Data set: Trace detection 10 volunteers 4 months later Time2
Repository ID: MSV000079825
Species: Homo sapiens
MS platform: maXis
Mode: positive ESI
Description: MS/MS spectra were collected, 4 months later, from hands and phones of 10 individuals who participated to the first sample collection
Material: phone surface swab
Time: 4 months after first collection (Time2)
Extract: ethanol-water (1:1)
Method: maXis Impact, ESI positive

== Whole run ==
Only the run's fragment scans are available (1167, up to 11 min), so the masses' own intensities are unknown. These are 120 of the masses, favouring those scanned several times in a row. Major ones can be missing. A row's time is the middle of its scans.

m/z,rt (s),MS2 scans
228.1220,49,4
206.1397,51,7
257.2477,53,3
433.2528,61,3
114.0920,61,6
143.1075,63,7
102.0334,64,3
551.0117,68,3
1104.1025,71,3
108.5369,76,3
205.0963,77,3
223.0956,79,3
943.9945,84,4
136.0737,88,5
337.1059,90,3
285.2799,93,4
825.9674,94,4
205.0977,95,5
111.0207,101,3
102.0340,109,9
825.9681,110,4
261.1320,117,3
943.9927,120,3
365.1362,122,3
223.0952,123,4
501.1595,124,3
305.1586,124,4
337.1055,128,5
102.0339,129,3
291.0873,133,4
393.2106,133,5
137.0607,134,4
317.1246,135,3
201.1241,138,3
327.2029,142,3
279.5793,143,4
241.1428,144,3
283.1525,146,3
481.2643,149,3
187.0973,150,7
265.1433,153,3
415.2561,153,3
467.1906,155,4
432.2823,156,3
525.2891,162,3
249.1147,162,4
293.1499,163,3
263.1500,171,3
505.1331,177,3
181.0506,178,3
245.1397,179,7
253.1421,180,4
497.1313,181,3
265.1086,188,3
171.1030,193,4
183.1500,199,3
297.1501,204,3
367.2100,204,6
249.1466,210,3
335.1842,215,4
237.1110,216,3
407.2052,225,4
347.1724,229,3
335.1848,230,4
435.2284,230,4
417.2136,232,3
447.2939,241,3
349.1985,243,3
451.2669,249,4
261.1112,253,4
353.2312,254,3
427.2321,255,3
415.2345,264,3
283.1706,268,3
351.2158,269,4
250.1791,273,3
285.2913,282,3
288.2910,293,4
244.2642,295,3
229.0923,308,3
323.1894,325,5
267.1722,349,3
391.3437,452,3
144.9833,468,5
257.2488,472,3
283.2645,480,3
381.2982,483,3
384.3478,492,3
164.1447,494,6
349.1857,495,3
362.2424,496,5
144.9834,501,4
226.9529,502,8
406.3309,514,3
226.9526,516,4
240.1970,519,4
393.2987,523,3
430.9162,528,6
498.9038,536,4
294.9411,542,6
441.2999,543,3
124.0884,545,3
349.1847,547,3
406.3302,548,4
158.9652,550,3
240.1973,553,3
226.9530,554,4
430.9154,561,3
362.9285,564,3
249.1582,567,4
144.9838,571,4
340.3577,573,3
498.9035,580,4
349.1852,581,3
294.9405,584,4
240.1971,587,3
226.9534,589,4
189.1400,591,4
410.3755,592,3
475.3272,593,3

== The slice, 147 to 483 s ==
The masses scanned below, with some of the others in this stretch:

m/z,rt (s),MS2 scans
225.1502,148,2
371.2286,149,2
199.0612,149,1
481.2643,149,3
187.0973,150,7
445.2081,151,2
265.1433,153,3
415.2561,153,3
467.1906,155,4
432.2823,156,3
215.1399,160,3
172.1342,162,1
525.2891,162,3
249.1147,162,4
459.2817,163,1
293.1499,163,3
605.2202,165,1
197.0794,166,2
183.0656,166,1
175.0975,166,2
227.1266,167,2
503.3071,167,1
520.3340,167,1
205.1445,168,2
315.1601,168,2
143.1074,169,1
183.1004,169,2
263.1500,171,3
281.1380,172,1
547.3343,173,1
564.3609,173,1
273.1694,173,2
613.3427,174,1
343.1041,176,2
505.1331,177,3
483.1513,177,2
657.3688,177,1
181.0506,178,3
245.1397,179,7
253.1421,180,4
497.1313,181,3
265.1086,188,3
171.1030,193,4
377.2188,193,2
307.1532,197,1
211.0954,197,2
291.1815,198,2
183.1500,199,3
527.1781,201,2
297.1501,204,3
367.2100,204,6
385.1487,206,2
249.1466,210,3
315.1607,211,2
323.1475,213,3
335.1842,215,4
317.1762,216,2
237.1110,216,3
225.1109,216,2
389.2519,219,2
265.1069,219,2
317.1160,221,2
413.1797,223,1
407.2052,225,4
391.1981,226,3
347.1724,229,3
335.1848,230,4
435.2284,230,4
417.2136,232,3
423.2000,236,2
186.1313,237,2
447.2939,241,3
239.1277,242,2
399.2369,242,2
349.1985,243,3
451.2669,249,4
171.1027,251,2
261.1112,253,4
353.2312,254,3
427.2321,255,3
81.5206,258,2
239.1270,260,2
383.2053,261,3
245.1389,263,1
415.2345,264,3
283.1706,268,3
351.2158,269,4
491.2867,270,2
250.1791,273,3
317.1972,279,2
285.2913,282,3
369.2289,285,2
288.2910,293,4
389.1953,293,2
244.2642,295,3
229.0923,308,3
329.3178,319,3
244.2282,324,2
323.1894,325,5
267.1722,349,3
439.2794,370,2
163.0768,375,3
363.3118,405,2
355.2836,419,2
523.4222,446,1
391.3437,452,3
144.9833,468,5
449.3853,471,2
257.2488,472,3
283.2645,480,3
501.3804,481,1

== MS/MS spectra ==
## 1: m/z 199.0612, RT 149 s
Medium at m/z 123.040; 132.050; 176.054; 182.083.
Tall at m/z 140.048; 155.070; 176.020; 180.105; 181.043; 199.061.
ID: Tentatively Syringic acid, COc1cc(C(=O)O)cc(OC)c1O (C9H10O5, [M+H]+). Some main peaks are unassigned, so the spectrum may be mixed.

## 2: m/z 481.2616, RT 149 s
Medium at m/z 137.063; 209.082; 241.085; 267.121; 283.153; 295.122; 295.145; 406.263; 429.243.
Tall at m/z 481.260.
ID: Ion formula probably C20H42NaO11+. Another ion of the same compound would help confirm this.

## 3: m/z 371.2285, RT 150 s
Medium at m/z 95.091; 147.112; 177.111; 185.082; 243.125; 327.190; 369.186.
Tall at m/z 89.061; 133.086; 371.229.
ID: Ion formula probably C16H35O9+. This scan alone may not settle the call.

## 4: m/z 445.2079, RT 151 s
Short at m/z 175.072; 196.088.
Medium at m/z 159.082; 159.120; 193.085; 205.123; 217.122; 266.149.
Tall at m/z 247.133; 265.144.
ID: Fragment formulas: 265.144 C15H21O4+, 247.133 C15H19O3+. Tentatively dihydrophaseic acid 4-O-glucoside, CC(C=CC1(O)C2(C)COC1(C)CC(OC1OC(CO)C(O)C(O)C1O)C2)=CC(=O)O or a related isomer (C21H32O10, [M+H]+). Class: Prenol lipids.

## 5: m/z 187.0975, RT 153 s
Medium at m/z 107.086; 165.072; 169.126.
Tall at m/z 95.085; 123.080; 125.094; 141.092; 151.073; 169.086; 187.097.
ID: Peaks explained: 169.086 C9H13O3+, 151.073 C9H11O2+, 123.080 C8H11O+. Ion formula probably C9H15O4+.

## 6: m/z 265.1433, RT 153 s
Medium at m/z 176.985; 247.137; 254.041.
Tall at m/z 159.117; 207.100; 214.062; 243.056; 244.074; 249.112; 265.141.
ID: Ion formula probably C15H21O4+. Some main peaks are unassigned, so the spectrum may be mixed.

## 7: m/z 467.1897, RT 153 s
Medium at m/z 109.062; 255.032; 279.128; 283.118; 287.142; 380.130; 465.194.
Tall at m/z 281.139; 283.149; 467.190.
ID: Comes out with scan 4, and the two masses fit one molecule, C21H32O10, as [M+H]+ there and [M+Na]+ here. That would make the ion C21H32NaO10+.

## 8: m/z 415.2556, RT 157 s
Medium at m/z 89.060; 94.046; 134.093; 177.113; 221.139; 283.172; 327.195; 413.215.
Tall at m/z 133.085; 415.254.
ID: Assigned ions: 177.113 C8H17O4+, 133.085 C6H13O3+. [M+H]+ of C18H38O10, probably Nonaethylene glycol, OCCOCCOCCOCCOCCOCCOCCOCCOCCO.

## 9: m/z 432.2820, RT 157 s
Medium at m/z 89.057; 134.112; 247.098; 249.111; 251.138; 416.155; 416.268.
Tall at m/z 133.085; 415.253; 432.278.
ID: Appears at about the same time as scan 8, and together they fit one molecule, C18H38O10, as [M+H]+ there and [M+NH4]+ here. So this ion is probably C18H42NO10+.

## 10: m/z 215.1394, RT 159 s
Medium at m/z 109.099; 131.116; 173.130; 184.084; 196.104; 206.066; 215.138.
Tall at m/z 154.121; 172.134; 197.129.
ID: Fragment formulas: 172.134 C9H18NO2+, 154.121 C9H16NO+. Ion formula probably C10H19N2O3+.
Chance of each structure for C10H18N2O3 [M+H]+:
  0.11 Dethiobiotin, CC1NC(=O)NC1CCCCCC(=O)O
  0.89 not listed

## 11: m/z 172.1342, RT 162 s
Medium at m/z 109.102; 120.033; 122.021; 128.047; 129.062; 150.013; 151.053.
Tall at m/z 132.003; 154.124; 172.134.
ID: Fragments: 154.124 C9H16NO+, 109.102 C8H13+. Ion formula probably C9H18NO2+. Some main peaks are unassigned, so the spectrum may be mixed.

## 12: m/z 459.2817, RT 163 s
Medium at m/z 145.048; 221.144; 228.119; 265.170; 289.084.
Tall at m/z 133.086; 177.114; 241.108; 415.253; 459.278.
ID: Ion formula probably C20H43O11+. This scan alone may not settle the call.

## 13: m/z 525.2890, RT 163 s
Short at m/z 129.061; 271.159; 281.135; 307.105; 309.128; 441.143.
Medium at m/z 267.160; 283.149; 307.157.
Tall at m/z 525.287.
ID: Ion formula probably C22H46NaO12+. Another ion of the same compound would help confirm this.

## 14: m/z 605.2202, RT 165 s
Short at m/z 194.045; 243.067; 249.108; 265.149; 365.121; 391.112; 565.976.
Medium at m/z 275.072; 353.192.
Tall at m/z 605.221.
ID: Ion formula probably C28H38NaO13+. This scan alone may not settle the call.

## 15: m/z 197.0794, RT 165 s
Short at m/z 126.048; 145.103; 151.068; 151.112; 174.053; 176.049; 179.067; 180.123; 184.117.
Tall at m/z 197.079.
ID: Ion formula probably C10H13O4+. This scan alone may not settle the call.

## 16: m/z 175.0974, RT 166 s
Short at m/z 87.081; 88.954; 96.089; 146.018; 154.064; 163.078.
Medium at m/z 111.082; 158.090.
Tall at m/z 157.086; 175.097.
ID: Ion C8H15O4+, likely [M+H]+ of C8H14O4; structure open.
Chance of each structure for C8H14O4 [M+H]+:
  0.11 2-[(2S,3R)-2-hydroxy-2-methyloxolan-3-yl]propanoic acid, CC(C(=O)O)C1CCOC1(C)O
  0.89 not listed

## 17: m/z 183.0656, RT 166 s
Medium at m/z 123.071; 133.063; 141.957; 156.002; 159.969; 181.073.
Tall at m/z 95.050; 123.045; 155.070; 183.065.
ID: Fragments: 155.070 C8H11O3+, 123.045 C7H7O2+, 95.050 C6H7O+. Ion formula C9H11O4+; adduct and structure open.

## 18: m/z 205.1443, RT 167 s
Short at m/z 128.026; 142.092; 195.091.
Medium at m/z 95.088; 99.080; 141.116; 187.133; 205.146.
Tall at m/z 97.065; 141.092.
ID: Fragments: 141.092 C8H13O2+, 97.065 C6H9O+. Ion C10H21O4+, likely [M+H]+ of C10H20O4; structure open.

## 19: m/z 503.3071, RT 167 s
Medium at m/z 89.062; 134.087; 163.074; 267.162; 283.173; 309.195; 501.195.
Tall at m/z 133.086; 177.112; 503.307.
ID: [M+H]+ of C22H46O12, probably undecaethylene glycol, OCCOCCOCCOCCOCCOCCOCCOCCOCCOCCOCCO.

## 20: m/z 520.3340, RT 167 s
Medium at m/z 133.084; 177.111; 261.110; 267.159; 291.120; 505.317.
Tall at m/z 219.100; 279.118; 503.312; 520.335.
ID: Comes out with scan 19, and together they fit one molecule, C22H46O12, as [M+H]+ there and [M+NH4]+ here. That would make the ion C22H50NO12+.

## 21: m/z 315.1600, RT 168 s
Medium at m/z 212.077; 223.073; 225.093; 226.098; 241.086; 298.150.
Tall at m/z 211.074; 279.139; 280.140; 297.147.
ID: Peaks explained: 279.139 C19H19O2+, 211.074 C14H11O2+. Ion C19H23O4+, likely [M+H]+ of C19H22O4; structure open.

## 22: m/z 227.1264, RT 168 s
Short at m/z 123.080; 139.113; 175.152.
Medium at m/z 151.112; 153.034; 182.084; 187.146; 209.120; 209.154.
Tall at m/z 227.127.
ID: Comes out with scan 18, and together they fit one molecule, C10H20O4, as [M+H]+ there and [M+Na]+ here. The ion is then C10H20NaO4+.

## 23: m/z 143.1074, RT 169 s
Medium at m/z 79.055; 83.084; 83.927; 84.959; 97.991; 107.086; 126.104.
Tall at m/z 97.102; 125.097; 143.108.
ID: Assigned product ions: 125.097 C8H13O+, 97.102 C7H13+. Ion C8H15O2+, likely [M+H]+ of C8H14O2; structure open.
Chance of each structure for C8H14O2 [M+H]+:
  0.32 CCCC1CCCC(=O)O1
  0.05 gamma-Octanolactone, CCCCC1CCC(=O)O1
  0.63 not listed

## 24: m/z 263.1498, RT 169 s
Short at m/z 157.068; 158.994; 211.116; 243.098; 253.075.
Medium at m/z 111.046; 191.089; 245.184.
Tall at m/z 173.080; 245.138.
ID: Ion formula probably C12H23O6+. This scan alone may not settle the call.

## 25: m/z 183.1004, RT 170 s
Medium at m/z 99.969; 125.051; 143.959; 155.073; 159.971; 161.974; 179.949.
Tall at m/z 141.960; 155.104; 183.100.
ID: Ion formula probably C10H15O3+. This scan alone may not settle the call. Some main peaks are unassigned, so the spectrum may be mixed.

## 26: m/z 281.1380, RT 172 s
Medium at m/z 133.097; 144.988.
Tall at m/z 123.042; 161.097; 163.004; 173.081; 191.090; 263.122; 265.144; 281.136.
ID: Peaks explained: 191.090 C8H15O5+, 173.081 C8H13O4+, 161.097 C11H13O+, 123.042 C7H7O2+. Ion formula probably C15H21O5+. Some main peaks are unassigned, so the spectrum may be mixed.

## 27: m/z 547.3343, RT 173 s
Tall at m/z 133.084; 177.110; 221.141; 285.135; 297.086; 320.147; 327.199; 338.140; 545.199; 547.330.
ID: Ion formula probably C24H51O13+. This scan alone may not settle the call. Some main peaks are unassigned, so the spectrum may be mixed.

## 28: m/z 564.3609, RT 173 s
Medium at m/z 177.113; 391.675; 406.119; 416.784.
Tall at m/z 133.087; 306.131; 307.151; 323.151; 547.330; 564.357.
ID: Ion formula probably C24H54NO13+. This scan alone may not settle the call.

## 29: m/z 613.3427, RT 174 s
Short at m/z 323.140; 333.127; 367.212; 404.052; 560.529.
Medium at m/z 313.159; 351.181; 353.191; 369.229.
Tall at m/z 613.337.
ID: Ion formula probably C26H54NaO14+. Another ion of the same compound would help confirm this.

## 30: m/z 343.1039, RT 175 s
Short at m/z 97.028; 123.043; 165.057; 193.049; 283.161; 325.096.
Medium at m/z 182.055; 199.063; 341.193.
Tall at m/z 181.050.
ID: Ion formula probably C15H19O9+. This scan alone may not settle the call.

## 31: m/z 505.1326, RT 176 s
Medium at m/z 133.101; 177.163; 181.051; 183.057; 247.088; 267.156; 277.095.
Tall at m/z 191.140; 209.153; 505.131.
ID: Ion formula probably C22H26NaO12+. Another ion of the same compound would help confirm this.

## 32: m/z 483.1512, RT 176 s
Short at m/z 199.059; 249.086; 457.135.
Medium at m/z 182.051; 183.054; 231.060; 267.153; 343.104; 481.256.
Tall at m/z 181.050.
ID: Ion formula probably C22H27O12+. This scan alone may not settle the call.
Chance of each structure for C22H26O12 [M+H]+:
  0.11 4-Hydroxy-2-methoxyphenol 1-O-(6-O-syringoyl)glucoside, COc1cc(O)ccc1OC1OC(COC(=O)c2cc(OC)c(O)c(OC)c2)C(O)C(O)C1O
  0.06 COc1cc(OC2OC(COC(=O)c3cc(OC)c(O)c(OC)c3)C(O)C(O)C2O)ccc1O
  0.83 not listed

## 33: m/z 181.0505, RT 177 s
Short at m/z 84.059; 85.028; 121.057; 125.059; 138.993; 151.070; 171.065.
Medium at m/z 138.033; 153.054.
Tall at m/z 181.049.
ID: Fragments: 153.054 C8H9O3+, 125.059 C7H9O2+, 85.028 C4H5O2+. Ion formula probably C9H9O4+.

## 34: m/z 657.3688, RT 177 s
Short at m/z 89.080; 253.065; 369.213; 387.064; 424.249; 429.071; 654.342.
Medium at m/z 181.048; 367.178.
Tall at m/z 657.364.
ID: Tentatively HO-PEG14-OH, OCCOCCOCCOCCOCCOCCOCCOCCOCCOCCOCCOCCOCCOCCO (C28H58O15, [M+Na]+). Another ion of the same compound would help confirm this.

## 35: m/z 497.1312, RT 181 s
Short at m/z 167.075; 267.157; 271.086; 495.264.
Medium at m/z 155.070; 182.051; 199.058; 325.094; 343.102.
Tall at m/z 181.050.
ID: Ion C22H25O13+, likely [M+H]+ of C22H24O13; structure open. Class: Tannins.
Chance of each structure for C22H24O13 [M+H]+:
  0.24 COc1cc(C(=O)OCC2OC(Oc3ccc(O)c(C(=O)O)c3)C(O)C(O)C2O)cc(OC)c1O
  0.76 not listed

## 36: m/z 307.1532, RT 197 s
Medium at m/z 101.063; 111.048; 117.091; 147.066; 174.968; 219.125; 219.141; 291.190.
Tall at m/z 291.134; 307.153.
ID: Ion formula probably C17H23O5+. This spectrum alone may not be enough to confirm it. Some main peaks are unassigned, so the spectrum may be mixed.

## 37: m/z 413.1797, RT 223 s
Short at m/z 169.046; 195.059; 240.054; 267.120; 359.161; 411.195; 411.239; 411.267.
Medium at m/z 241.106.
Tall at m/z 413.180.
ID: Ion formula C18H30NaO9+; adduct and structure open. Another ion of the same compound would help confirm this.

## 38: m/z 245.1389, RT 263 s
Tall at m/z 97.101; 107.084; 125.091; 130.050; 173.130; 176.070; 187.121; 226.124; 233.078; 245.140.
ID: Ion formula C12H21O5+; adduct and structure open. May be an in-source fragment. Some main peaks are unassigned, so the spectrum may be mixed.

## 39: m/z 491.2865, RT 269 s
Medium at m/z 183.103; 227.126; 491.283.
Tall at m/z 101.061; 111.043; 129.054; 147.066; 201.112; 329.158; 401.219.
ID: Fragments: 329.158 C16H25O7+, 201.112 C10H17O4+, 129.054 C6H9O3+. [M+H]+ of C24H42O10, probably O=C(CCCCC(=O)OCCCCOC(=O)CCCCC(=O)OCCCCO)OCCCCO.
Chance of each structure for C24H42O10 [M+H]+:
  0.73 O=C(CCCCC(=O)OCCCCOC(=O)CCCCC(=O)OCCCCO)OCCCCO
  0.27 not listed

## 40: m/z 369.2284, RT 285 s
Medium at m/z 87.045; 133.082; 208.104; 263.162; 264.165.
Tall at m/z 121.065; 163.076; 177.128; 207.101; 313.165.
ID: Ion formula probably C20H33O6+.
Chance of each structure for C20H32O6 [M+H]+:
  0.38 Cc1cc(CCC(=O)OCCOCCOCCO)cc(C(C)(C)C)c1O
  0.62 not listed

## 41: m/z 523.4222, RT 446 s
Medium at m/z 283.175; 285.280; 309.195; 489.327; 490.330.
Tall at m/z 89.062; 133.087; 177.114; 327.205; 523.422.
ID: Assigned product ions: 285.280 C18H37O2+, 283.175 C12H27O7+. Ion formula probably C28H59O8+.

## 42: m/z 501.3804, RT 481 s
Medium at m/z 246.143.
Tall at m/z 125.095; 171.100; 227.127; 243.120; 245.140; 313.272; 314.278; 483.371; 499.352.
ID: Ion formula probably C28H53O7+.

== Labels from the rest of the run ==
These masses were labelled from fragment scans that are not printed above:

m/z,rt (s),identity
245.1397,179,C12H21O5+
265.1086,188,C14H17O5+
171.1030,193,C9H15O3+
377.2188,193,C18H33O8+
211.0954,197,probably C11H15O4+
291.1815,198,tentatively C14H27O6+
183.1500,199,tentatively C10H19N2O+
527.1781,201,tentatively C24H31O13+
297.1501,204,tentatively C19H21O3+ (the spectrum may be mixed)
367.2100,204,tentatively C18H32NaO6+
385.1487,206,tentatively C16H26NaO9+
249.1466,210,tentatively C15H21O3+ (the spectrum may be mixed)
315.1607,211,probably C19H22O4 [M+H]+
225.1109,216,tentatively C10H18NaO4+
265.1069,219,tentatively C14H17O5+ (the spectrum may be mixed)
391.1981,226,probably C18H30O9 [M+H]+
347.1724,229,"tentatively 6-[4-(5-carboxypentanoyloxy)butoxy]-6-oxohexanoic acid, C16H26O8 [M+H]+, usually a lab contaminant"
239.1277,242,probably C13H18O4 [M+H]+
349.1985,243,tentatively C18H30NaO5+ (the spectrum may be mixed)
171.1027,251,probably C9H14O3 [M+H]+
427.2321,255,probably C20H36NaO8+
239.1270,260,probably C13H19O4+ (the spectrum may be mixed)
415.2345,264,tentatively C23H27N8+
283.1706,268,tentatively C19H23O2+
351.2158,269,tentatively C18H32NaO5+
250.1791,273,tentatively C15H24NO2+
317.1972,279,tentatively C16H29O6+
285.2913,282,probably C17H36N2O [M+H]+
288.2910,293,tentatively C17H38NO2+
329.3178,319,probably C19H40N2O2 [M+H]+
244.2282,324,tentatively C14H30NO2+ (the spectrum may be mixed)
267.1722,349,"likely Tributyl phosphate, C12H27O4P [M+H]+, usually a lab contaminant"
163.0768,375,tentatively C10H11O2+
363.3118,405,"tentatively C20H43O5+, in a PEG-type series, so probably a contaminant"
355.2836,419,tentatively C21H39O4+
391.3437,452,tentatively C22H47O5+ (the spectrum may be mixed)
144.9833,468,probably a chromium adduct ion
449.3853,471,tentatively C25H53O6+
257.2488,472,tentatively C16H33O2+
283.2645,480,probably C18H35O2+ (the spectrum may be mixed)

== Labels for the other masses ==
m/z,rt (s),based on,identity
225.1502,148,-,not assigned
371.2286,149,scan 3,"tentatively C16H35O9+, in a PEG-type series, so probably a contaminant"
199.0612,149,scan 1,"tentatively Syringic acid, C9H10O5 [M+H]+ (the spectrum may be mixed)"
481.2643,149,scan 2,"tentatively C20H42NaO11+, in a PEG-type series, so probably a contaminant"
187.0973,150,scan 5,tentatively C9H15O4+
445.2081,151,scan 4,"tentatively dihydrophaseic acid 4-O-glucoside or an isomer, C21H32O10 [M+H]+"
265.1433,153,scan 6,tentatively C15H21O4+ (the spectrum may be mixed)
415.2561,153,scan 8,"likely Nonaethylene glycol, C18H38O10 [M+H]+, usually a lab contaminant"
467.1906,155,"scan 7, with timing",probably [M+Na]+ of the molecule that gives 445.2081 (tentatively dihydrophaseic acid 4-O-glucoside or an isomer)
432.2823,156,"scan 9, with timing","probably [M+NH4]+ of the molecule that gives 415.2561 (likely Nonaethylene glycol), usually a lab contaminant"
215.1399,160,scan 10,tentatively C10H19N2O3+
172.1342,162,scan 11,tentatively C9H18NO2+ (the spectrum may be mixed)
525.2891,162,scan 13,"tentatively C22H46NaO12+, in a PEG-type series, so probably a contaminant"
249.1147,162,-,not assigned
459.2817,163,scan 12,"tentatively C20H43O11+, in a PEG-type series, so probably a contaminant"
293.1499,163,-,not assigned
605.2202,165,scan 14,tentatively C28H38NaO13+
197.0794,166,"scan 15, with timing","tentatively C10H13O4+, though it may just be [M+Na]+ of the molecule that gives 175.0975 (C8H14O4)"
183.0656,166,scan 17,probably C9H11O4+
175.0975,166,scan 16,probably C8H14O4 [M+H]+
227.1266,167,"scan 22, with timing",probably [M+Na]+ of the molecule that gives 205.1445 (C10H20O4)
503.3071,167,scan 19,"likely undecaethylene glycol, C22H46O12 [M+H]+, usually a lab contaminant"
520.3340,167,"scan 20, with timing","probably [M+NH4]+ of the molecule that gives 503.3071 (likely undecaethylene glycol), usually a lab contaminant"
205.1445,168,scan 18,probably C10H20O4 [M+H]+
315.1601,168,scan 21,probably C19H22O4 [M+H]+
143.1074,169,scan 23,probably C8H14O2 [M+H]+
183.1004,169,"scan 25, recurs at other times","tentatively C10H15O3+ (the spectrum may be mixed) (perhaps background, or a peak's tail)"
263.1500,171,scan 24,tentatively C12H23O6+
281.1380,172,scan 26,tentatively C15H21O5+ (the spectrum may be mixed)
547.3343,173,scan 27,"tentatively C24H51O13+ (the spectrum may be mixed), in a PEG-type series, so probably a contaminant"
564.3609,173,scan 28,tentatively C24H54NO13+
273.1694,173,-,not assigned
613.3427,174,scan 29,"tentatively C26H54NaO14+, in a PEG-type series, so probably a contaminant"
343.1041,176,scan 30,tentatively C15H19O9+
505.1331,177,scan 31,tentatively C22H26NaO12+
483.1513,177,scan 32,tentatively C22H27O12+
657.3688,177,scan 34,"tentatively HO-PEG14-OH, C28H58O15 [M+Na]+, usually a lab contaminant"
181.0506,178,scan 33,tentatively C9H9O4+
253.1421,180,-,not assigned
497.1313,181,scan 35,probably C22H24O13 [M+H]+
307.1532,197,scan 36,tentatively C17H23O5+ (the spectrum may be mixed)
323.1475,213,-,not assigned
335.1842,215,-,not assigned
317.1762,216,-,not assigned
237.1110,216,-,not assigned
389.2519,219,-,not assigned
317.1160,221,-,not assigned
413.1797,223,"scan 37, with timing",probably [M+Na]+ of the molecule that gives 391.1981 (C18H30O9)
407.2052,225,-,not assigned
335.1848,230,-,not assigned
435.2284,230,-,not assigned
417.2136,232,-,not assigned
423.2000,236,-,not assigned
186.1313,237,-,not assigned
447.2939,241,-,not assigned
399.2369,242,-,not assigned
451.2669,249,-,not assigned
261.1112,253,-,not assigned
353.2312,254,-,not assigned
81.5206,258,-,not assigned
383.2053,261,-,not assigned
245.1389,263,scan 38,probably C12H21O5+ (the spectrum may be mixed)
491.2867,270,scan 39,"likely O=C(CCCCC(=O)OCCCCOC(=O)CCCCC(=O)OCCCCO)OCCCCO, C24H42O10 [M+H]+, usually a lab contaminant"
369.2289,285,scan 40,tentatively C20H33O6+
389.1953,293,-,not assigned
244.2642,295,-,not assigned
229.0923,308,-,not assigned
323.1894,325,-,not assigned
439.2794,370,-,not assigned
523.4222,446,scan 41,tentatively C28H59O8+
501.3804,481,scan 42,tentatively C28H53O7+

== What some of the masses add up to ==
- At 151 s, 2 masses probably come from one molecule, tentatively dihydrophaseic acid 4-O-glucoside or an isomer (C21H32O10): 445.2081 [M+H]+ and 467.1906 [M+Na]+.
- At 153 s, 2 masses probably come from one molecule, likely Nonaethylene glycol (C18H38O10), usually a lab contaminant: 415.2561 [M+H]+ and 432.2823 [M+NH4]+.
- At 167 s, 2 masses probably come from one molecule, likely undecaethylene glycol (C22H46O12), usually a lab contaminant: 503.3071 [M+H]+ and 520.3340 [M+NH4]+.
- At 168 s, 2 masses probably come from one molecule, C10H20O4: 205.1445 [M+H]+ and 227.1266 [M+Na]+.
- At 226 s, 2 masses probably come from one molecule, C18H30O9: 391.1981 [M+H]+ and 413.1797 [M+Na]+.